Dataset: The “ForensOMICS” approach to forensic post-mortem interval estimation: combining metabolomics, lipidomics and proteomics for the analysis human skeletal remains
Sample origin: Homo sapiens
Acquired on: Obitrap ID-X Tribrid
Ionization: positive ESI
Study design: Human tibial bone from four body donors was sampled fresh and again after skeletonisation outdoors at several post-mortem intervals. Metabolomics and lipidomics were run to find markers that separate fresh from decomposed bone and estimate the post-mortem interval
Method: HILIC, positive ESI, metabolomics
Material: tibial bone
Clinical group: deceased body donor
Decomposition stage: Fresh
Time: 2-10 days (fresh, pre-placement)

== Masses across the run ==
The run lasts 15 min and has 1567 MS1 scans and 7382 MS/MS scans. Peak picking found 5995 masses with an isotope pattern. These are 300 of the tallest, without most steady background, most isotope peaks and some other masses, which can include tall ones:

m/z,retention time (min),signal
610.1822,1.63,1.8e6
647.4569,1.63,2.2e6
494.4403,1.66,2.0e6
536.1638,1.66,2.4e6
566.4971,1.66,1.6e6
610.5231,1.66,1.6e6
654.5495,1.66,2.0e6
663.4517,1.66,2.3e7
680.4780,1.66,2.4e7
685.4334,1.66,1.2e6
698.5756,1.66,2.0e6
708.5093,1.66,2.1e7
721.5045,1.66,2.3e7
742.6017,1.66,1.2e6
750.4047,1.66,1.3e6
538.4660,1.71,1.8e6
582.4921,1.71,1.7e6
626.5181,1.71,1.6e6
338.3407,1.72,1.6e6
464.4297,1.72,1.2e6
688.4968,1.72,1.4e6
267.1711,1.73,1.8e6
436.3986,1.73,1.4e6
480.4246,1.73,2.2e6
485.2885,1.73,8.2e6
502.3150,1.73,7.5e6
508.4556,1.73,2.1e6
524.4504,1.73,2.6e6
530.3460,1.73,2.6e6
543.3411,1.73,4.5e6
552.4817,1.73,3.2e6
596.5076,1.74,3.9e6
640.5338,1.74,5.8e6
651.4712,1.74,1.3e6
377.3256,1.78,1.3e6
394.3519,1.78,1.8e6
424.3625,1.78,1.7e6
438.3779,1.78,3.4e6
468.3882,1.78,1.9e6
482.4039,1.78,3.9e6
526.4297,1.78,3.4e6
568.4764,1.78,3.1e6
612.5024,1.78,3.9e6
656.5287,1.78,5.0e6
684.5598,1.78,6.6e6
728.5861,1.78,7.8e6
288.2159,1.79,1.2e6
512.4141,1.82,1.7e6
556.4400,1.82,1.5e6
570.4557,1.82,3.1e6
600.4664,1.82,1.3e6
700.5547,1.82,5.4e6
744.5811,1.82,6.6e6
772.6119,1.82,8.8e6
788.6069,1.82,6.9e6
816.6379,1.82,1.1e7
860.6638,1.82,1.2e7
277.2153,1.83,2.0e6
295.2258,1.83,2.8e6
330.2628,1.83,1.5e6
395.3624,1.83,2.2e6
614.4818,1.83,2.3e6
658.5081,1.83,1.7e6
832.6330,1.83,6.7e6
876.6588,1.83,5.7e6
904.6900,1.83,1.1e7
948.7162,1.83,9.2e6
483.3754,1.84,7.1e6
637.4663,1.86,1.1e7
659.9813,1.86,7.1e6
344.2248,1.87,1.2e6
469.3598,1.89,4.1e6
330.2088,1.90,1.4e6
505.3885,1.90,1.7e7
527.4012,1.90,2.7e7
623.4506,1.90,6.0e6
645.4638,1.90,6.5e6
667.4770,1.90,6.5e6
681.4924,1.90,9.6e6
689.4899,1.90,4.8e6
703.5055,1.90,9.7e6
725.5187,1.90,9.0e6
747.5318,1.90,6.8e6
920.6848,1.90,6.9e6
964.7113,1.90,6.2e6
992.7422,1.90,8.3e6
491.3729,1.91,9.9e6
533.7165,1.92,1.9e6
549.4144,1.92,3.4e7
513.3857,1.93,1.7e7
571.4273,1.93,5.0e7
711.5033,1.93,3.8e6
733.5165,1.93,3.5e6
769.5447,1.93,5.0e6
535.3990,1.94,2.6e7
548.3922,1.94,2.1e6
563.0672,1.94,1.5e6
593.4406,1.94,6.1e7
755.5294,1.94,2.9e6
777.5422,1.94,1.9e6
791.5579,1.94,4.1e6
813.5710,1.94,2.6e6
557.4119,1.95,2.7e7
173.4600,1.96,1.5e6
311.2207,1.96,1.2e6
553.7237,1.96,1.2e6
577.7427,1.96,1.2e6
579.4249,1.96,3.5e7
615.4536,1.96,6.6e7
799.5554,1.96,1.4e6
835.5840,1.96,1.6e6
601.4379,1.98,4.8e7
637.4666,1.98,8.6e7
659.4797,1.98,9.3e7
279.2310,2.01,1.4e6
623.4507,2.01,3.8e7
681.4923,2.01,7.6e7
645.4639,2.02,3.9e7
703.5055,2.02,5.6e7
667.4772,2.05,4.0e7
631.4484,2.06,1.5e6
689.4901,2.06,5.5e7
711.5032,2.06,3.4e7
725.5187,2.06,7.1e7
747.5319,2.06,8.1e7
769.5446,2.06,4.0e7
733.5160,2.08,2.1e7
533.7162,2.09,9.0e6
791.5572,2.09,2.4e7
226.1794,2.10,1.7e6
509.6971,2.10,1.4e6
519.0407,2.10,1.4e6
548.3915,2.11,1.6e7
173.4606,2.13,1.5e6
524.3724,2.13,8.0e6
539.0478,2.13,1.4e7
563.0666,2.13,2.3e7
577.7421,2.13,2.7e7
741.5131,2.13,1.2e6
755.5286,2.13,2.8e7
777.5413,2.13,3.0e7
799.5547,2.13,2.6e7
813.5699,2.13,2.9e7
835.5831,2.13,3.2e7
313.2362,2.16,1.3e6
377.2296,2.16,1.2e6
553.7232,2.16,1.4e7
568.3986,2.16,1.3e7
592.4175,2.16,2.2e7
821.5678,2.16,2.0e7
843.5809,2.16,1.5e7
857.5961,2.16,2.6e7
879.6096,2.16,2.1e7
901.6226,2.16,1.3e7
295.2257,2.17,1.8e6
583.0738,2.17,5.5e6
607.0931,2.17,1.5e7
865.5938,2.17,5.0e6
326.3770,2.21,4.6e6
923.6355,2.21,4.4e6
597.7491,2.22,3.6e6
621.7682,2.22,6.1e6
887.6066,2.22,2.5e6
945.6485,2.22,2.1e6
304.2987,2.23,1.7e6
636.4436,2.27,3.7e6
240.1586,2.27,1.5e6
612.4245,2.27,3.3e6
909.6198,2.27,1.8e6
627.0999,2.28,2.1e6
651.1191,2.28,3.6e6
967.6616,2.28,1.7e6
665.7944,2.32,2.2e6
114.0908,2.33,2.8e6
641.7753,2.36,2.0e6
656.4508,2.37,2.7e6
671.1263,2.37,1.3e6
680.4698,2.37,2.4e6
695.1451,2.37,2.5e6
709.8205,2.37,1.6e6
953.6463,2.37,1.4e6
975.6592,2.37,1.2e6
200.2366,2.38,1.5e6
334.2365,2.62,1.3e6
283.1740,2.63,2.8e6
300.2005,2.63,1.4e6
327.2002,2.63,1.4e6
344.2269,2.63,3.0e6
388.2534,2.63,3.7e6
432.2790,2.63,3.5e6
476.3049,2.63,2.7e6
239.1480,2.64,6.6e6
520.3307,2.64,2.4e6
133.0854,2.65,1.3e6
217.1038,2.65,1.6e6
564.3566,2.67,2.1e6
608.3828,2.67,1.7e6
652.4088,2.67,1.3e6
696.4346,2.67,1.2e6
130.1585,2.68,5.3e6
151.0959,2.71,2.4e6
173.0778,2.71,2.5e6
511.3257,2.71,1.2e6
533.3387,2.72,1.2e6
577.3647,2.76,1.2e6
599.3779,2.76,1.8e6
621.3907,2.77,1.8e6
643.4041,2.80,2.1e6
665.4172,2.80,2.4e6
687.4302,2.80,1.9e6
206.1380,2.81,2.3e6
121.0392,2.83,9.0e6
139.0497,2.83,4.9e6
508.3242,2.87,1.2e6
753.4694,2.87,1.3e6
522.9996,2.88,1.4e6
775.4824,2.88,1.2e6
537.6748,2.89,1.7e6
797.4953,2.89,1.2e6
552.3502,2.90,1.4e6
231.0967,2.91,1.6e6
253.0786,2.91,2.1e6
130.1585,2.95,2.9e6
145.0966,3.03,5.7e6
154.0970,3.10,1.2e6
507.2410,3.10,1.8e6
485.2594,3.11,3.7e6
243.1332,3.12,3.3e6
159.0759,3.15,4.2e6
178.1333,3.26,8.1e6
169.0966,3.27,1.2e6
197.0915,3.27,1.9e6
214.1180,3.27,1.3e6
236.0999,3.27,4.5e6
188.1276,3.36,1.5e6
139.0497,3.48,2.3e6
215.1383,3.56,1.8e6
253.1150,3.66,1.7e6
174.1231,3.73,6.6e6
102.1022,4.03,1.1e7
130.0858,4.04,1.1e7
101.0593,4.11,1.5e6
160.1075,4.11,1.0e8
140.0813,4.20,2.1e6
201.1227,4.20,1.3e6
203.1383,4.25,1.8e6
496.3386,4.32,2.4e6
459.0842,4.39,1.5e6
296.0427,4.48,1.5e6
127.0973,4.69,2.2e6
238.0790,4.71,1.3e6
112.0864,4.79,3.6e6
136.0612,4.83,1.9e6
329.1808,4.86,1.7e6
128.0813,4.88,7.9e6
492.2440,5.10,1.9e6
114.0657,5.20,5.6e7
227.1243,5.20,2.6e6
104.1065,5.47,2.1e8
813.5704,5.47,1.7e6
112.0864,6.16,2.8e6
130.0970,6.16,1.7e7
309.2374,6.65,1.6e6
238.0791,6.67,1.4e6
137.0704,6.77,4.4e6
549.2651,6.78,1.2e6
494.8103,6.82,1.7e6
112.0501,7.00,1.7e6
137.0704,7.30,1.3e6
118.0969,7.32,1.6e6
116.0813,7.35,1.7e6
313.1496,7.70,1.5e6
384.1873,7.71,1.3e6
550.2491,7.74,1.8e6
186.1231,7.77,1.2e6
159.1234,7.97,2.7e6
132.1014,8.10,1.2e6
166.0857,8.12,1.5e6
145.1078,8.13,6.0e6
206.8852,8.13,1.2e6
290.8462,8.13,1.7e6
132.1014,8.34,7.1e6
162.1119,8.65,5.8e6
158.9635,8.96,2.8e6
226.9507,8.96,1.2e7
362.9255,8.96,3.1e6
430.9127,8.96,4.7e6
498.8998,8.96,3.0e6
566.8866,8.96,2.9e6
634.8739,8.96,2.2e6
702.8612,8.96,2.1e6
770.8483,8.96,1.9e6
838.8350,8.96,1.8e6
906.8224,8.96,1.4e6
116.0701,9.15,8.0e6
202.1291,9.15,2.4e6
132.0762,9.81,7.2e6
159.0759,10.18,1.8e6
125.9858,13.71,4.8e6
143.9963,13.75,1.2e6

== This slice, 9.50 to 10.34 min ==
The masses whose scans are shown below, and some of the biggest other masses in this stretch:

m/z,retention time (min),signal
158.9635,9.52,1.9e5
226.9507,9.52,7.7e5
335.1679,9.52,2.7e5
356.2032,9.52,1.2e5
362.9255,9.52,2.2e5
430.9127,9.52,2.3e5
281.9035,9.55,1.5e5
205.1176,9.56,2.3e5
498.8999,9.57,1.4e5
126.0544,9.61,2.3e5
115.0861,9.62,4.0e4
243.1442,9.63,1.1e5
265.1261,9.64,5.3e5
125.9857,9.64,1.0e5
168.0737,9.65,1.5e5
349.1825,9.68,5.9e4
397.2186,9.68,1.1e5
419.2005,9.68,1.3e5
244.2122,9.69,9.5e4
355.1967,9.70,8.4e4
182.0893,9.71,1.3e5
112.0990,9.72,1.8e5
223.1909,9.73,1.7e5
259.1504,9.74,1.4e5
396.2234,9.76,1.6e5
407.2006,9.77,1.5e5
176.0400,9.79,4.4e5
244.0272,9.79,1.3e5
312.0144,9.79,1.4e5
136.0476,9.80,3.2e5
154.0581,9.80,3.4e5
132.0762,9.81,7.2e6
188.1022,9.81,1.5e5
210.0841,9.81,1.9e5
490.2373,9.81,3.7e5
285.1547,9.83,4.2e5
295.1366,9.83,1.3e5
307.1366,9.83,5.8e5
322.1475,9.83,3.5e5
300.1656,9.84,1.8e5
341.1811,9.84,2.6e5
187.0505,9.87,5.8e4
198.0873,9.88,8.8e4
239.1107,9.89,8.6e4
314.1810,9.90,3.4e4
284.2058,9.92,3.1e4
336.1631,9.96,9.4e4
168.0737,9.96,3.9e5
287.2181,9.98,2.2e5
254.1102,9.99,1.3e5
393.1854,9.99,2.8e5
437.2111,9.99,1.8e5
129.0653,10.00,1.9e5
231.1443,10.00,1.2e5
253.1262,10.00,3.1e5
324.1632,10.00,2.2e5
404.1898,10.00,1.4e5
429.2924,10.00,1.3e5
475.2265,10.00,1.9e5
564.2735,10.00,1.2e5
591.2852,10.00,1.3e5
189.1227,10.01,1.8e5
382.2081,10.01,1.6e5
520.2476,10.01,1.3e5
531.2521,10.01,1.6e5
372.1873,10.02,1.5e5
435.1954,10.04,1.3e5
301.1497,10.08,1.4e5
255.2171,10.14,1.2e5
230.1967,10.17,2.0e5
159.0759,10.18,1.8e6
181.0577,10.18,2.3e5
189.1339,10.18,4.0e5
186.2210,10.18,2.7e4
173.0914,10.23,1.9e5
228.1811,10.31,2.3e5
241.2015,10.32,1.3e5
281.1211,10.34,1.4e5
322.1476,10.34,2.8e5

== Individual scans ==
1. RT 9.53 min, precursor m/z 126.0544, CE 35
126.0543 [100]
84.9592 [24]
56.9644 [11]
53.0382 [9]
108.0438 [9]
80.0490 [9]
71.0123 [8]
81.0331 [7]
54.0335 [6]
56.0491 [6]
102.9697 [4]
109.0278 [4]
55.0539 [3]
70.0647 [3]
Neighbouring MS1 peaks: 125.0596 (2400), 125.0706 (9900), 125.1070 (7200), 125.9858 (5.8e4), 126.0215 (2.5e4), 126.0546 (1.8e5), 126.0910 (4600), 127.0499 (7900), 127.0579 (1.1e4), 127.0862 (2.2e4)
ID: Likely formula C6H7NO2 ([M+H]+, ion C6H8NO2+).
Peaks: 53.0382: C4H5+ (loss of C2H3NO2); 54.0335: C3H4N+ (loss of C3H4O2); 55.0539: C4H7+ (loss of C2HNO2); 56.0491: C3H6N+ (loss of C3H2O2); 70.0647: C4H8N+ (loss of C2O2); 71.0123: C3H3O2+ (loss of C3H5N); 80.0490: C5H6N+ (loss of CH2O2); 81.0331: C5H5O+ (loss of CH3NO); 108.0438: C6H6NO+ (loss of H2O); 109.0278: C6H5O2+ (loss of NH3); 126.0543: C6H8NO2+ (precursor)
Chance of each structure for C6H7NO2 [M+H]+: 7-methyl-4H-1,4-oxazepin-5-one, CC1=CC(=O)NC=CO1, p=0.09; 2-methyl-4H-1,4-oxazepin-5-one, CC1=CNC(=O)C=CO1, p=0.06; Cc1occc(=O)c1N (in silico), p=0.04; 2-methyl-1,4-oxazepin-6-ol, CC1=CN=CC(O)=CO1, p=0.03; Cc1c(N)occc1=O (in silico), p=0.03; none of these, p=0.75

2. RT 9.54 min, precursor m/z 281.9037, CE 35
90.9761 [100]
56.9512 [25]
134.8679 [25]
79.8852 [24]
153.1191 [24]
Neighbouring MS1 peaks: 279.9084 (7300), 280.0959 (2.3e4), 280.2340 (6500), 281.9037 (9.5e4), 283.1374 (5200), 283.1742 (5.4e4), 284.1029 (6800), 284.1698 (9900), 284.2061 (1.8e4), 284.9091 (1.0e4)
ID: Likely inorganic or metal-containing ion.

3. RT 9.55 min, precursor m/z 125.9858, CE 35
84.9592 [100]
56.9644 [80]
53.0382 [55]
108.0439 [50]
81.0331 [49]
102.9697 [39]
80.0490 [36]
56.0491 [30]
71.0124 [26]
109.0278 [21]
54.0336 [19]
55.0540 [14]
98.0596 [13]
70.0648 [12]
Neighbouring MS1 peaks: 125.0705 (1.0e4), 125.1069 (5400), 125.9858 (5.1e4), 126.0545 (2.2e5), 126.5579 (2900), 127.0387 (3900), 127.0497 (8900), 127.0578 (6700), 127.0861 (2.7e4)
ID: Formula: undetermined. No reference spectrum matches. The spectrum may be mixed.

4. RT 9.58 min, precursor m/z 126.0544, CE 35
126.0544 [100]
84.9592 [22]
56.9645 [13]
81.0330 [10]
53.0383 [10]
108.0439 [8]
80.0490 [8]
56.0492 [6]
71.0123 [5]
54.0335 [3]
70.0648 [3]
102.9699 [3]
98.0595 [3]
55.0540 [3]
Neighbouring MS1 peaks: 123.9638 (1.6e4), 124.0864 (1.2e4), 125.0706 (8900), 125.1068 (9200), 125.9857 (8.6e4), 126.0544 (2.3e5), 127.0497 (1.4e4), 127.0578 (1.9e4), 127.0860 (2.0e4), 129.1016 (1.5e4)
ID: Likely formula C6H7NO2 ([M+H]+, ion C6H8NO2+).
Peaks: 53.0383: C4H5+ (loss of C2H3NO2); 54.0335: C3H4N+ (loss of C3H4O2); 55.0540: C4H7+ (loss of C2HNO2); 56.0492: C3H6N+ (loss of C3H2O2); 70.0648: C4H8N+ (loss of C2O2); 71.0123: C3H3O2+ (loss of C3H5N); 80.0490: C5H6N+ (loss of CH2O2); 81.0330: C5H5O+ (loss of CH3NO); 98.0595: C5H8NO+ (loss of CO); 108.0439: C6H6NO+ (loss of H2O); 126.0544: C6H8NO2+ (precursor)
Chance of each structure for C6H7NO2 [M+H]+: 7-methyl-4H-1,4-oxazepin-5-one, CC1=CC(=O)NC=CO1, p=0.09; 2-methyl-4H-1,4-oxazepin-5-one, CC1=CNC(=O)C=CO1, p=0.06; Cc1occc(=O)c1N (in silico), p=0.04; 2-methyl-1,4-oxazepin-6-ol, CC1=CN=CC(O)=CO1, p=0.03; Cc1c(N)occc1=O (in silico), p=0.03; none of these, p=0.75

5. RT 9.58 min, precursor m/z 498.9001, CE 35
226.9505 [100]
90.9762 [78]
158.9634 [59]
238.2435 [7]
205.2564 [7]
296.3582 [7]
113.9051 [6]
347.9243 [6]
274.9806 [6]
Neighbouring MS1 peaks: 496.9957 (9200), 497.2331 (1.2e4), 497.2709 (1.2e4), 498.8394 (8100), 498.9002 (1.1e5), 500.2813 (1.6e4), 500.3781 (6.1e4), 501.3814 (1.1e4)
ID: Likely salt cluster ion.

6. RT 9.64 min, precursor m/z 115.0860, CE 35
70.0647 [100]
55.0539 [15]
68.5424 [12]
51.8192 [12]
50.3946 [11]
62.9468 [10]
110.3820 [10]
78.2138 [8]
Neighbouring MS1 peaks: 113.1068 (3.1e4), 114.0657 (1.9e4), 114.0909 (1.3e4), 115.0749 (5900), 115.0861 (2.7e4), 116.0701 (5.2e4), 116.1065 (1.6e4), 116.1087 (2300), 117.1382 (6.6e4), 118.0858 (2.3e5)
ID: The ion is C5H11N2O+. Class: Carboxylic acids and derivatives. May be an in-source fragment.
Peaks: 55.0539: C4H7+ (loss of CH4N2O); 70.0647: C4H8N+ (loss of CH3NO)

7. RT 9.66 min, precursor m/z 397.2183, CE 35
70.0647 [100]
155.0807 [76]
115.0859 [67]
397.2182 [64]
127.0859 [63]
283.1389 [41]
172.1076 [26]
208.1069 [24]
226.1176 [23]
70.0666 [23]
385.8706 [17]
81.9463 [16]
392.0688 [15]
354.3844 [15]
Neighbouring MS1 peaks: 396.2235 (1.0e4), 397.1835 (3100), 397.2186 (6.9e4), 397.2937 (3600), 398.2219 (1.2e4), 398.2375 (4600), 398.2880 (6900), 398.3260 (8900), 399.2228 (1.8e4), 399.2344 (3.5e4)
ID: Likely formula C17H28N6O5 ([M+H]+, ion C17H29N6O5+).
Peaks: 70.0647: C4H8N+; 115.0859: C5H11N2O+; 127.0859: C6H11N2O+; 155.0807: C7H11N2O2+; 172.1076: C7H14N3O2+; 208.1069: C10H14N3O2+ (loss of C7H15N3O3); 226.1176: C10H16N3O3+ (loss of C7H13N3O2); 283.1389: C12H19N4O4+ (loss of C5H10N2O); 397.2182: C17H29N6O5+ (precursor)
Chance of each structure for C17H28N6O5 [M+H]+: NCC(=O)N1CCCC1C(=O)NC(CCC(N)=O)C(=O)N1CCCC1C(N)=O (in silico), p=0.16; CC(NC(=O)C1CCCN1C(=O)CN)C(=O)NCC(=O)N1CCCC1C(N)=O, p=0.09; none of these, p=0.75

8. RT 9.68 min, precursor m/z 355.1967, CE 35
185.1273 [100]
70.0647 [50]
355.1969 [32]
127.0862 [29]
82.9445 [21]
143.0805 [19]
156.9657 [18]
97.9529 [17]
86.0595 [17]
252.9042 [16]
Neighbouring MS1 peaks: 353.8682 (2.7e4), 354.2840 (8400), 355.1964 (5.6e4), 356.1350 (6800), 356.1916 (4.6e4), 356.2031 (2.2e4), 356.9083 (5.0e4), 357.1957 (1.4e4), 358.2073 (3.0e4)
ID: Likely formula C16H26N4O5 ([M+H]+, ion C16H27N4O5+). Class: Carboxylic acids and derivatives.
Peaks: 70.0647: C4H8N+; 86.0595: C4H8NO+; 127.0862: C6H11N2O+; 143.0805: C6H11N2O2+; 185.1273: C9H17N2O2+ (loss of C7H10N2O3); 355.1969: C16H27N4O5+ (precursor)
Chance of each structure for C16H26N4O5 [M+H]+: O=C(NCC(=O)N1CCCC1C(=O)N1CCOCC1)C1CC(O)CN1 (in silico), p=0.13; none of these, p=0.87

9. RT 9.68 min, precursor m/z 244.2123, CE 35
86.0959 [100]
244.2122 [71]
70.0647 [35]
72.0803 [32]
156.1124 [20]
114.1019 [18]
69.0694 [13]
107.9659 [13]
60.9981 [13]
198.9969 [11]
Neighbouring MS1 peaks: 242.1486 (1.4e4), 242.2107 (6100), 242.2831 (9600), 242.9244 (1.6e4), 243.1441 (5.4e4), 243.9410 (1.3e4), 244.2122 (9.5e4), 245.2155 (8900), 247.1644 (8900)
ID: Likely formula C11H25N5O ([M+H]+, ion C11H26N5O+). Class: Carboxylic acids and derivatives.
Peaks: 69.0694: C5H9+ (loss of C6H17N5O); 70.0647: C4H8N+ (loss of C7H18N4O); 72.0803: C4H10N+ (loss of C7H16N4O); 86.0959: C5H12N+ (loss of C6H14N4O); 114.1019: C5H12N3+ (loss of C6H14N2O); 156.1124: C7H14N3O+ (loss of C4H12N2); 244.2122: C11H26N5O+ (precursor)
Chance of each structure for C11H25N5O [M+H]+: CC(C)CC(N)C(=O)NCCCCNC(=N)N (in silico), p=0.07; CCC(C)C(N)C(=O)NCCCCNC(=N)N (in silico), p=0.06; none of these, p=0.87

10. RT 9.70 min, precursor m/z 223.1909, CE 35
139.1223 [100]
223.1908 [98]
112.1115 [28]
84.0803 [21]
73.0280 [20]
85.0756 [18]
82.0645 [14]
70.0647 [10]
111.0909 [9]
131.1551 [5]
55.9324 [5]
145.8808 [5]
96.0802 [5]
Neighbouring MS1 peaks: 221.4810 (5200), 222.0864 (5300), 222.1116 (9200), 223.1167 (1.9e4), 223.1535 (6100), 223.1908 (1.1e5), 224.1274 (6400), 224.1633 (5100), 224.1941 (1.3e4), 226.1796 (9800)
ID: Likely formula C12H22N4 ([M+H]+, ion C12H23N4+).
Peaks: 70.0647: C4H8N+ (loss of C8H15N3); 82.0645: C5H8N+ (loss of C7H15N3); 84.0803: C5H10N+ (loss of C7H13N3); 85.0756: C4H9N2+ (loss of C8H14N2); 96.0802: C6H10N+ (loss of C6H13N3); 111.0909: C6H11N2+ (loss of C6H12N2); 112.1115: C7H14N+ (loss of C5H9N3); 139.1223: C8H15N2+ (loss of C4H8N2); 223.1908: C12H23N4+ (precursor)
Chance of each structure for C12H22N4 [M+H]+: CC(C)(C#N)NCCCCNC(C)(C)C#N, p=0.36; CC1CN(CCCCC2(C)CN=CN2)C=N1, p=0.06; CN1C=CN(CCCCN2C=CN(C)C2)C1, p=0.04; none of these, p=0.54

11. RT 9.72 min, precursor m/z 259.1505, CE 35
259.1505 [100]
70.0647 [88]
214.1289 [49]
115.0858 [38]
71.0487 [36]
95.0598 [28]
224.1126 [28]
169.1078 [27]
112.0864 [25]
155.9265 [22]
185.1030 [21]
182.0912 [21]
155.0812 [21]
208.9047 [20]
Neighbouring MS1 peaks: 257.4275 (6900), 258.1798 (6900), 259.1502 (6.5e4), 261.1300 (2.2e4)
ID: Likely formula C9H18N6O3 ([M+H]+, ion C9H19N6O3+). Class: Carboxylic acids and derivatives.
Peaks: 70.0647: C4H8N+ (loss of C5H11N5O3); 71.0487: C4H7O+ (loss of C5H12N6O2); 95.0598: C5H7N2+ (loss of C4H12N4O3); 112.0864: C5H10N3+ (loss of C4H9N3O3); 115.0858: C5H11N2O+ (loss of C4H8N4O2); 155.0812: C7H11N2O2+ (loss of C2H8N4O); 169.1078: C7H13N4O+ (loss of C2H6N2O2); 182.0912: C8H12N3O2+ (loss of CH7N3O); 185.1030: C7H13N4O2+ (loss of C2H6N2O); 214.1289: C8H16N5O2+ (loss of CH3NO); 224.1126: C9H14N5O2+ (loss of H2O + NH3); 259.1505: C9H19N6O3+ (precursor)
Chance of each structure for C9H18N6O3 [M+H]+: NC(=O)C(CCCN=C(N)N)NC(=O)CNC=O, p=0.16; NC(=O)CNC(=O)C(CCCN=C(N)N)NC=O (in silico), p=0.14; NCC(=O)NC(CCCN=C(N)N)C(=O)NC=O (in silico), p=0.03; none of these, p=0.67

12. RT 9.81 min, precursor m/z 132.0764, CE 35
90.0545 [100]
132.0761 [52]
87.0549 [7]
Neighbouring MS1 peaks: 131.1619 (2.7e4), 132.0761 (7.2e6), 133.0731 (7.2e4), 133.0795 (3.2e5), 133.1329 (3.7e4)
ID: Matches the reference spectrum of Creatine. Formula C4H9N3O2, ion [M+H]+, structure CN(CC(=O)O)C(=N)N. (Organic acids and derivatives > Carboxylic acids and derivatives).
Peaks: 87.0549: C3H7N2O+ (loss of CH3NO); 90.0545: C3H8NO2+ (loss of CH2N2); 132.0761: C4H10N3O2+ (precursor)

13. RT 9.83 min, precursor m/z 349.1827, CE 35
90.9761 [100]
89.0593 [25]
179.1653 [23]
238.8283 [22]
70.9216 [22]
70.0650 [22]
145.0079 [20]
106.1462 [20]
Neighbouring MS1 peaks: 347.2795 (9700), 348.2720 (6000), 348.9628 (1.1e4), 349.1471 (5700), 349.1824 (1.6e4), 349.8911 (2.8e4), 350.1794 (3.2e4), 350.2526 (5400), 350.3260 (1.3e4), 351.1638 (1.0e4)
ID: Formula: undetermined. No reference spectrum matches. The spectrum may be mixed.

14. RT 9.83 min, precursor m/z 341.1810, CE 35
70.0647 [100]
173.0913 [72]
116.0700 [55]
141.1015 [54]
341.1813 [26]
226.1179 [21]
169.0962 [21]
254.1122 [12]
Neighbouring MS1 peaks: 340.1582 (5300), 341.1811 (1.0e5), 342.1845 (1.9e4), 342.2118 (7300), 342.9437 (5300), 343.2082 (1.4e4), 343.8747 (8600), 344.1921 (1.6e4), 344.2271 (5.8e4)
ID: Likely formula C15H24N4O5 ([M+H]+, ion C15H25N4O5+). Class: Polypeptides.
Peaks: 70.0647: C4H8N+; 116.0700: C5H10NO2+; 141.1015: C7H13N2O+; 169.0962: C8H13N2O2+ (loss of C7H12N2O3); 173.0913: C7H13N2O3+ (loss of C8H12N2O2); 226.1179: C10H16N3O3+ (loss of C5H9NO2); 254.1122: C11H16N3O4+ (loss of C4H9NO); 341.1813: C15H25N4O5+ (precursor)
Chance of each structure for C15H24N4O5 [M+H]+: CC(NC(=O)C1CCCN1)C(=O)NCC(=O)N1CCCC1C(=O)O (in silico), p=0.23; none of these, p=0.77

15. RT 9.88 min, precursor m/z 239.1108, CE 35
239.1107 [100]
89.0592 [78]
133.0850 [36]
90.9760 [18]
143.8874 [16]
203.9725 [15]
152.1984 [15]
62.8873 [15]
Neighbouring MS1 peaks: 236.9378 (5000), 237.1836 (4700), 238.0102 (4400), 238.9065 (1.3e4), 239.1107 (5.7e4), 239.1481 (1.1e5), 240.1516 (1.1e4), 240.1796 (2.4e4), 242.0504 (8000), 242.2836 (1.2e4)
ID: Formula: undetermined. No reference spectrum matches. The spectrum may be mixed.

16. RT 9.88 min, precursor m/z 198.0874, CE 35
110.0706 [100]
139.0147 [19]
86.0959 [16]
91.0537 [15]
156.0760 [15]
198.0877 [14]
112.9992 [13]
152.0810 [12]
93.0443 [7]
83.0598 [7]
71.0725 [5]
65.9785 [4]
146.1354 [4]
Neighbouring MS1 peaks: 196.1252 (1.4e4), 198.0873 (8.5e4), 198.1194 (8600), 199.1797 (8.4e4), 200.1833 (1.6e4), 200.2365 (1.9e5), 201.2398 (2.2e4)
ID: Likely formula C8H11N3O3 ([M+H]+, ion C8H12N3O3+). Class: Carboxylic acids and derivatives.
Peaks: 83.0598: C4H7N2+ (loss of C4H5NO3); 86.0959: C5H12N+ (loss of C3N2O3); 91.0537: C7H7+ (loss of CH5N3O3); 93.0443: C5H5N2+ (loss of C3H7NO3); 110.0706: C5H8N3+ (loss of C3H4O3); 152.0810: C7H10N3O+ (loss of CH2O2); 156.0760: C6H10N3O2+ (loss of C2H2O); 198.0877: C8H12N3O3+ (precursor)
Chance of each structure for C8H11N3O3 [M+H]+: N-Acetylhistidine, CC(=O)NC(Cc1cnc[nH]1)C(=O)O, p=0.33; none of these, p=0.67

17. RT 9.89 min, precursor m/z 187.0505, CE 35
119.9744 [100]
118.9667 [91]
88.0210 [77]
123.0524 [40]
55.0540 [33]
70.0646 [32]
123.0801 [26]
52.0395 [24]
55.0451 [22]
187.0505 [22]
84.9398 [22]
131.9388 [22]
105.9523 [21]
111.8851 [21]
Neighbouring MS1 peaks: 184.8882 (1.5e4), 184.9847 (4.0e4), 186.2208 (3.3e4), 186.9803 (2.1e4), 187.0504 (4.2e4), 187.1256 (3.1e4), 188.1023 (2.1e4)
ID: Formula: undetermined. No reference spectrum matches. The spectrum may be mixed.

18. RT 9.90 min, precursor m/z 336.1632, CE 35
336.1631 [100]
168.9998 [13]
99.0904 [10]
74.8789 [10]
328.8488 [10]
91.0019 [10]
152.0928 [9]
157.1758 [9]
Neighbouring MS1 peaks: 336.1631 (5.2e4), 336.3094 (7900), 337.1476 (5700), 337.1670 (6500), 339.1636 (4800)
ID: Likely formula C13H23N5O4 ([M+Na]+, ion C13H23N5NaO4+). Another ion of the same compound would help confirm this.
Peaks: 99.0904: C5H11N2+; 152.0928: C6H10N5+ (loss of C7H13NaO4); 336.1631: C13H23N5NaO4+ (precursor)

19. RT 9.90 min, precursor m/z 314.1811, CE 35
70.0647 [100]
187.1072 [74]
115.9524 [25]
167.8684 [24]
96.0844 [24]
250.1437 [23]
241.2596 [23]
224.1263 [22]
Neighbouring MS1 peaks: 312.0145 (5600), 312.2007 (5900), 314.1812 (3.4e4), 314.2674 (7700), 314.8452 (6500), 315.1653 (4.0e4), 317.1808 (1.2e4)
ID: Likely formula C13H23N5O4 ([M+H]+, ion C13H24N5O4+). This scan alone may not settle the call.
Peaks: 70.0647: C4H8N+; 187.1072: C8H15N2O3+ (loss of C5H9N3O)

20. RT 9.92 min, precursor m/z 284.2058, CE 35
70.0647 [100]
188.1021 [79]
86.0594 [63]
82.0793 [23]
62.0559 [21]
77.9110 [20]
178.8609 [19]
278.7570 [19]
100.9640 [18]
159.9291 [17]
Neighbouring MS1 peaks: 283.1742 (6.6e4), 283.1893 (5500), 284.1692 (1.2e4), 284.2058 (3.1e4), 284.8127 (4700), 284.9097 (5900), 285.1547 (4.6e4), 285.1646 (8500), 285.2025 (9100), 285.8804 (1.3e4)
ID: Formula: undetermined. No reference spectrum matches.

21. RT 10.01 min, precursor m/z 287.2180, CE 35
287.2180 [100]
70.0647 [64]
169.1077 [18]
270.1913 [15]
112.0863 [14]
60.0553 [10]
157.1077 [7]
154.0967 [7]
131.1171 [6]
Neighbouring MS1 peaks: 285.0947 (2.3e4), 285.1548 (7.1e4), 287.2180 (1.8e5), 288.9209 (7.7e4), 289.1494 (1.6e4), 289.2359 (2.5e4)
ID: Likely formula C12H26N6O2 ([M+H]+, ion C12H27N6O2+). Class: Carboxylic acids and derivatives.
Peaks: 70.0647: C4H8N+; 112.0863: C5H10N3+ (loss of C7H17N3O2); 131.1171: C6H15N2O+ (loss of C6H12N4O); 154.0967: C7H12N3O+ (loss of C5H15N3O); 157.1077: C6H13N4O+ (loss of C6H14N2O); 169.1077: C7H13N4O+ (loss of C5H14N2O); 270.1913: C12H24N5O2+ (loss of NH3); 287.2180: C12H27N6O2+ (precursor)
Chance of each structure for C12H26N6O2 [M+H]+: CC(C)CNC(=O)CNC(=O)C(N)CCCN=C(N)N (in silico), p=0.19; none of these, p=0.81

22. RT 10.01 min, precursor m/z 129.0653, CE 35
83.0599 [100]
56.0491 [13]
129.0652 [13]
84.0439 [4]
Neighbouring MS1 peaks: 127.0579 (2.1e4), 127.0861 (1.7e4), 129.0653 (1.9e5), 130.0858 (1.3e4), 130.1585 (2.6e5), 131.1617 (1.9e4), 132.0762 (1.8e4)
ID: The ion is C5H9N2O2+. Class: Carboxylic acids and derivatives.
Peaks: 56.0491: C3H6N+ (loss of C2H3NO2); 83.0599: C4H7N2+ (loss of CH2O2); 84.0439: C4H6NO+ (loss of CH3NO); 129.0652: C5H9N2O2+ (precursor)

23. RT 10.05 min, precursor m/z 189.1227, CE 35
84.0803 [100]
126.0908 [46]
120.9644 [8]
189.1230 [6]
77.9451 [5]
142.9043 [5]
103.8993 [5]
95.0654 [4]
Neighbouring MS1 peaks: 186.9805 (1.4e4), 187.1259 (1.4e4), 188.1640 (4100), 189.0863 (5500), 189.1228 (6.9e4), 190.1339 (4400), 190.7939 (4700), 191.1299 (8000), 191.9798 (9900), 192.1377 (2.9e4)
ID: The ion is C8H17N2O3+.
Peaks: 84.0803: C5H10N+ (loss of C3H7NO3); 126.0908: C7H12NO+ (loss of CH5NO2); 189.1230: C8H17N2O3+ (precursor)
Chance of each structure for C8H16N2O3 [M+H]+: N-alpha-acetyllysine, CC(=O)NC(CCCCN)C(=O)O, p=0.11; none of these, p=0.89

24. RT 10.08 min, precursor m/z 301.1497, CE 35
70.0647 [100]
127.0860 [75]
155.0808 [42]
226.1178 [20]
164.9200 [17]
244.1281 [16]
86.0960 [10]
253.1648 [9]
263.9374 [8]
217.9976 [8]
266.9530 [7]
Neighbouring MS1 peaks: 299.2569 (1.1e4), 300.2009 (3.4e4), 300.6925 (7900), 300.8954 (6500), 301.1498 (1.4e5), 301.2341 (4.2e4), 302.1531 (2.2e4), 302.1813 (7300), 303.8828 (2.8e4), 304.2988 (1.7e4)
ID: Likely formula C12H20N4O5 ([M+H]+, ion C12H21N4O5+). Class: Polypeptides.
Peaks: 70.0647: C4H8N+; 86.0960: C5H12N+; 127.0860: C6H11N2O+ (loss of C6H10N2O4); 155.0808: C7H11N2O2+ (loss of C5H10N2O3); 226.1178: C10H16N3O3+ (loss of C2H5NO2); 244.1281: C10H18N3O4+ (loss of C2H3NO)
Chance of each structure for C12H20N4O5 [M+H]+: CC(NC(=O)C1CCCN1C(=O)CN)C(=O)NCC(=O)O (in silico), p=0.14; none of these, p=0.86

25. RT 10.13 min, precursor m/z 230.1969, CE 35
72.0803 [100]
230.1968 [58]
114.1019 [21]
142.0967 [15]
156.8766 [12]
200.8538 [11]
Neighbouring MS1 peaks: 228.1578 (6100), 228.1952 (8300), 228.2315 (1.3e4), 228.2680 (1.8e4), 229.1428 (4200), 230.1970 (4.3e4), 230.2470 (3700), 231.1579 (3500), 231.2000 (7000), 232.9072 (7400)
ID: Likely formula C10H23N5O ([M+H]+, ion C10H24N5O+). Class: Carboxylic acids and derivatives.
Peaks: 72.0803: C4H10N+ (loss of C6H14N4O); 114.1019: C5H12N3+ (loss of C5H12N2O); 142.0967: C6H12N3O+ (loss of C4H12N2); 230.1968: C10H24N5O+ (precursor)
Chance of each structure for C10H23N5O [M+H]+: CC(C)C(N)C(=O)NCCCCNC(=N)N (in silico), p=0.15; CC(C)C(NC(=O)C(N)CCCN)C(=N)N, p=0.04; N=C(NCCCCN)NCCCCNC=O (in silico), p=0.03; none of these, p=0.78

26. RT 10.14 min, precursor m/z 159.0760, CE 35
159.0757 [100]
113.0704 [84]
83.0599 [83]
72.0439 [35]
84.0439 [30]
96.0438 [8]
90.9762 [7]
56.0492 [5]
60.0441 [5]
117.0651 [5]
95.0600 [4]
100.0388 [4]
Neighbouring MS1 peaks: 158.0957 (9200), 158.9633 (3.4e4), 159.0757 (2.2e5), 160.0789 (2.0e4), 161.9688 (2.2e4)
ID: Level 2: 5-hydroxyectoine | C6H10N2O3 | [M+H]+ | CC1=NC(C(=O)O)C(O)CN1. Belongs to Organic acids and derivatives > Carboxylic acids and derivatives.
Peaks: 56.0492: C3H6N+ (loss of C3H5NO3); 60.0441: C2H6NO+ (loss of C4H5NO2); 72.0439: C3H6NO+ (loss of C3H5NO2); 83.0599: C4H7N2+ (loss of C2H4O3); 84.0439: C4H6NO+ (loss of C2H5NO2); 95.0600: C5H7N2+ (loss of CH2O2 + H2O); 96.0438: C5H6NO+ (loss of CH5NO2); 100.0388: C4H6NO2+ (loss of C2H5NO); 113.0704: C5H9N2O+ (loss of CH2O2); 117.0651: C4H9N2O2+ (loss of C2H2O); 159.0757: C6H11N2O3+ (precursor)

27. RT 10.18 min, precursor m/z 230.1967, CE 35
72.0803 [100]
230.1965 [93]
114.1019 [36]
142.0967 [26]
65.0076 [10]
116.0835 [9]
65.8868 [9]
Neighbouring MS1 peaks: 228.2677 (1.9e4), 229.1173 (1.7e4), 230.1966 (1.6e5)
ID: Likely formula C10H23N5O ([M+H]+, ion C10H24N5O+). Class: Carboxylic acids and derivatives.
Peaks: 72.0803: C4H10N+ (loss of C6H14N4O); 114.1019: C5H12N3+ (loss of C5H12N2O); 142.0967: C6H12N3O+ (loss of C4H12N2); 230.1965: C10H24N5O+ (precursor)
Chance of each structure for C10H23N5O [M+H]+: CC(C)C(N)C(=O)NCCCCNC(=N)N (in silico), p=0.15; CC(C)C(NC(=O)C(N)CCCN)C(=N)N, p=0.04; N=C(NCCCCN)NCCCCNC=O (in silico), p=0.03; none of these, p=0.78

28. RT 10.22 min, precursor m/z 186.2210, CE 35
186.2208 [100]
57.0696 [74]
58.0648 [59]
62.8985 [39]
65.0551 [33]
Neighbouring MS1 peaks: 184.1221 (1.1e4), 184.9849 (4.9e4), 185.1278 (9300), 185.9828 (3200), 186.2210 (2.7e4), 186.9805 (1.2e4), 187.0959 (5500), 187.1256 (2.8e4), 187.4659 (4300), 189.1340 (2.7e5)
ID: The ion is C12H28N+. Class: Organonitrogen compounds.
Peaks: 57.0696: C4H9+ (loss of C8H19N); 58.0648: C3H8N+ (loss of C9H20); 186.2208: C12H28N+ (precursor)

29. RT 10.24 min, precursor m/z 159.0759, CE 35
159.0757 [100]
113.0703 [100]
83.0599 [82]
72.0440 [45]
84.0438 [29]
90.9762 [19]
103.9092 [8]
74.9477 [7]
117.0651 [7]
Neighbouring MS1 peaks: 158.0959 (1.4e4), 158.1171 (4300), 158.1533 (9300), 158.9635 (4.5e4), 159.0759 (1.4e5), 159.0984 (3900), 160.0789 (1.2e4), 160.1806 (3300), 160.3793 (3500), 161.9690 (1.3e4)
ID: [M+H]+ of C6H10N2O3. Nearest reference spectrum 5-hydroxyectoine, C(=O)(O)C1N=C(C)NCC1O; the fit is partial, so an isomer is as likely. (Organic acids and derivatives > Carboxylic acids and derivatives).
Peaks: 72.0440: C3H6NO+ (loss of C3H5NO2); 83.0599: C4H7N2+ (loss of C2H4O3); 84.0438: C4H6NO+ (loss of C2H5NO2); 113.0703: C5H9N2O+ (loss of CH2O2); 117.0651: C4H9N2O2+ (loss of C2H2O); 159.0757: C6H11N2O3+ (precursor)

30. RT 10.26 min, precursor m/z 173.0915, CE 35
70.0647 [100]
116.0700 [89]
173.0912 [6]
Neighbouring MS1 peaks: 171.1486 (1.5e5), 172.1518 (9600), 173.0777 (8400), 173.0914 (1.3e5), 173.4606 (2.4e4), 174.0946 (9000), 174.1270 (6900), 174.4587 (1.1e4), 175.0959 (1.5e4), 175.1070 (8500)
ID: The ion is C7H13N2O3+. Class: Carboxylic acids and derivatives. May be an in-source fragment.
Peaks: 70.0647: C4H8N+ (loss of C3H5NO3); 116.0700: C5H10NO2+ (loss of C2H3NO); 173.0912: C7H13N2O3+ (precursor)

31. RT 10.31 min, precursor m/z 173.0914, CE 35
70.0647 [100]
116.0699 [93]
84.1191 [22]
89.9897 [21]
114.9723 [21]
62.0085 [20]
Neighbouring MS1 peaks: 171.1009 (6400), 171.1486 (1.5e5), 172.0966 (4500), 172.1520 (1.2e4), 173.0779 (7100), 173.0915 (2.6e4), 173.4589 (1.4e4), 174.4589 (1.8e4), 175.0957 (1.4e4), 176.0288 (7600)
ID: The ion is C7H13N2O3+. Class: Carboxylic acids and derivatives. May be an in-source fragment.
Peaks: 70.0647: C4H8N+ (loss of C3H5NO3); 116.0699: C5H10NO2+ (loss of C2H3NO)

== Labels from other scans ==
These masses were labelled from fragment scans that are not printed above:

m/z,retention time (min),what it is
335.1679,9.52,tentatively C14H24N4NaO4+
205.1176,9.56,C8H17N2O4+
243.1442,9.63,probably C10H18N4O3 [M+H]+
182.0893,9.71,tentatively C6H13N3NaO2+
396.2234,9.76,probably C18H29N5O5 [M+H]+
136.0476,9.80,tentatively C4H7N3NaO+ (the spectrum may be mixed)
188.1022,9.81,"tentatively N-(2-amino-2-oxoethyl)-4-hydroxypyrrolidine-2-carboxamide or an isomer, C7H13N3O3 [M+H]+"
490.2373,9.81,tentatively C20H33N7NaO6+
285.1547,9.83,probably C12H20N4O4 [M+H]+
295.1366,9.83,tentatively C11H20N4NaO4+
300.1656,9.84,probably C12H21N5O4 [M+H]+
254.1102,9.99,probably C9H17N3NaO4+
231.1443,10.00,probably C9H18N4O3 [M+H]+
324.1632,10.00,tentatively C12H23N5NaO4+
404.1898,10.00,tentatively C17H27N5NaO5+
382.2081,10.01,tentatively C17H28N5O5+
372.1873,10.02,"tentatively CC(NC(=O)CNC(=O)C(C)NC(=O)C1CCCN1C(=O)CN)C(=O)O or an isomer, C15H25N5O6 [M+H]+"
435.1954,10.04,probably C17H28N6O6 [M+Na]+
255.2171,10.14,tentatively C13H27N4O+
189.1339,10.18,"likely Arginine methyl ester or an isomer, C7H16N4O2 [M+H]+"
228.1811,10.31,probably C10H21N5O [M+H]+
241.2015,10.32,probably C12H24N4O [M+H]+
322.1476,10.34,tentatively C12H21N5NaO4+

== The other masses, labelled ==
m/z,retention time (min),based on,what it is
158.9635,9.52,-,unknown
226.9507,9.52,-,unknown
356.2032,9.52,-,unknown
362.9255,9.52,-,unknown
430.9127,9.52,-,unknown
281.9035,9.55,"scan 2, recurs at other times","probably an inorganic or metal-containing ion (perhaps background, or a peak's tail)"
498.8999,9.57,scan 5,probably a salt cluster ion
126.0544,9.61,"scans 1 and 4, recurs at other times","probably C6H7NO2 [M+H]+ (perhaps background, or a peak's tail)"
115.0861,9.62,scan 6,C5H11N2O+
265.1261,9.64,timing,probably [M+Na]+ of the molecule that gives 243.1442 (C10H18N4O3)
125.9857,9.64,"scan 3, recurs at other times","unknown (perhaps background, or a peak's tail)"
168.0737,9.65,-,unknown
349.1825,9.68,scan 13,unknown
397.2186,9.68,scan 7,probably C17H28N6O5 [M+H]+
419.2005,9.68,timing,probably [M+Na]+ of the molecule that gives 397.2186 (C17H28N6O5)
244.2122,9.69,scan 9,probably C11H25N5O [M+H]+
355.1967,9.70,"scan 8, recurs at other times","probably C16H26N4O5 [M+H]+ (perhaps background, or a peak's tail)"
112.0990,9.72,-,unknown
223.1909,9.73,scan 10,probably C12H22N4 [M+H]+
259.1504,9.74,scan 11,probably C9H18N6O3 [M+H]+
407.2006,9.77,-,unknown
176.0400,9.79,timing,probably [M+2Na-H]+ of the molecule that gives 132.0762 (putatively Creatine)
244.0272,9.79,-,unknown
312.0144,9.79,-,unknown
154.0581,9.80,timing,probably [M+Na]+ of the molecule that gives 132.0762 (putatively Creatine)
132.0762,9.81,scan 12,"putatively Creatine, C4H9N3O2 [M+H]+"
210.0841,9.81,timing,probably [M+Na]+ of the molecule that gives 188.1022 (C7H13N3O3)
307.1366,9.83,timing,probably [M+Na]+ of the molecule that gives 285.1547 (C12H20N4O4)
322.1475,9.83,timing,probably [M+Na]+ of the molecule that gives 300.1656 (C12H21N5O4)
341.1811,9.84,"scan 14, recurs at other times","probably C15H24N4O5 [M+H]+ (perhaps background, or a peak's tail)"
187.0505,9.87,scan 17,unknown
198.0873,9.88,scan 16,probably C8H11N3O3 [M+H]+
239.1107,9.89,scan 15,unknown
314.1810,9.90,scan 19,probably C13H23N5O4 [M+H]+
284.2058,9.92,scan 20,unknown
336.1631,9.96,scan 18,probably C13H23N5O4 [M+Na]+
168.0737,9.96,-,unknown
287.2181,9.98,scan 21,probably C12H26N6O2 [M+H]+
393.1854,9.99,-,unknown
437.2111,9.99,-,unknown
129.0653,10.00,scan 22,C5H9N2O2+
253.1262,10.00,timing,probably [M+Na]+ of the molecule that gives 231.1443 (C9H18N4O3)
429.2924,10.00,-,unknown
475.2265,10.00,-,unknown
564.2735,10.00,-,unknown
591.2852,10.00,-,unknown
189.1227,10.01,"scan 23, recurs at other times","C8H17N2O3+ (perhaps background, or a peak's tail)"
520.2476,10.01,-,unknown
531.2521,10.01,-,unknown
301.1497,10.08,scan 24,probably C12H20N4O5 [M+H]+
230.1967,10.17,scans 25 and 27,probably C10H23N5O [M+H]+
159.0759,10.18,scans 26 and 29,"putatively 5-hydroxyectoine, C6H10N2O3 [M+H]+"
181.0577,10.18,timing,probably [M+Na]+ of the molecule that gives 159.0759 (putatively 5-hydroxyectoine)
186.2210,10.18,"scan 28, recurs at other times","C12H28N+ (perhaps background, or a peak's tail)"
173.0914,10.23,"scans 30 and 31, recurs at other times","C7H13N2O3+ (perhaps background, or a peak's tail)"
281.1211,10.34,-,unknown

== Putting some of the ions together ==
- At 9.63 min, 2 masses probably come from one molecule, C10H18N4O3: 243.1442 [M+H]+ and 265.1261 [M+Na]+.
- At 9.68 min, 2 masses probably come from one molecule, C17H28N6O5: 397.2186 [M+H]+ and 419.2005 [M+Na]+.
- At 9.81 min, 3 masses probably come from one molecule, putatively Creatine (C4H9N3O2): 132.0762 [M+H]+, 154.0581 [M+Na]+ and 176.0400 [M+2Na-H]+.
- At 9.81 min, 2 masses probably come from one molecule, tentatively N-(2-amino-2-oxoethyl)-4-hydroxypyrrolidine-2-carboxamide or an isomer (C7H13N3O3): 188.1022 [M+H]+ and 210.0841 [M+Na]+.
- At 9.83 min, 2 masses probably come from one molecule, C12H20N4O4: 285.1547 [M+H]+ and 307.1366 [M+Na]+.
- At 9.84 min, 2 masses probably come from one molecule, C12H21N5O4: 300.1656 [M+H]+ and 322.1475 [M+Na]+.
- At 10.00 min, 2 masses probably come from one molecule, C9H18N4O3: 231.1443 [M+H]+ and 253.1262 [M+Na]+.
- At 10.18 min, 2 masses probably come from one molecule, putatively 5-hydroxyectoine (C6H10N2O3): 159.0759 [M+H]+ and 181.0577 [M+Na]+.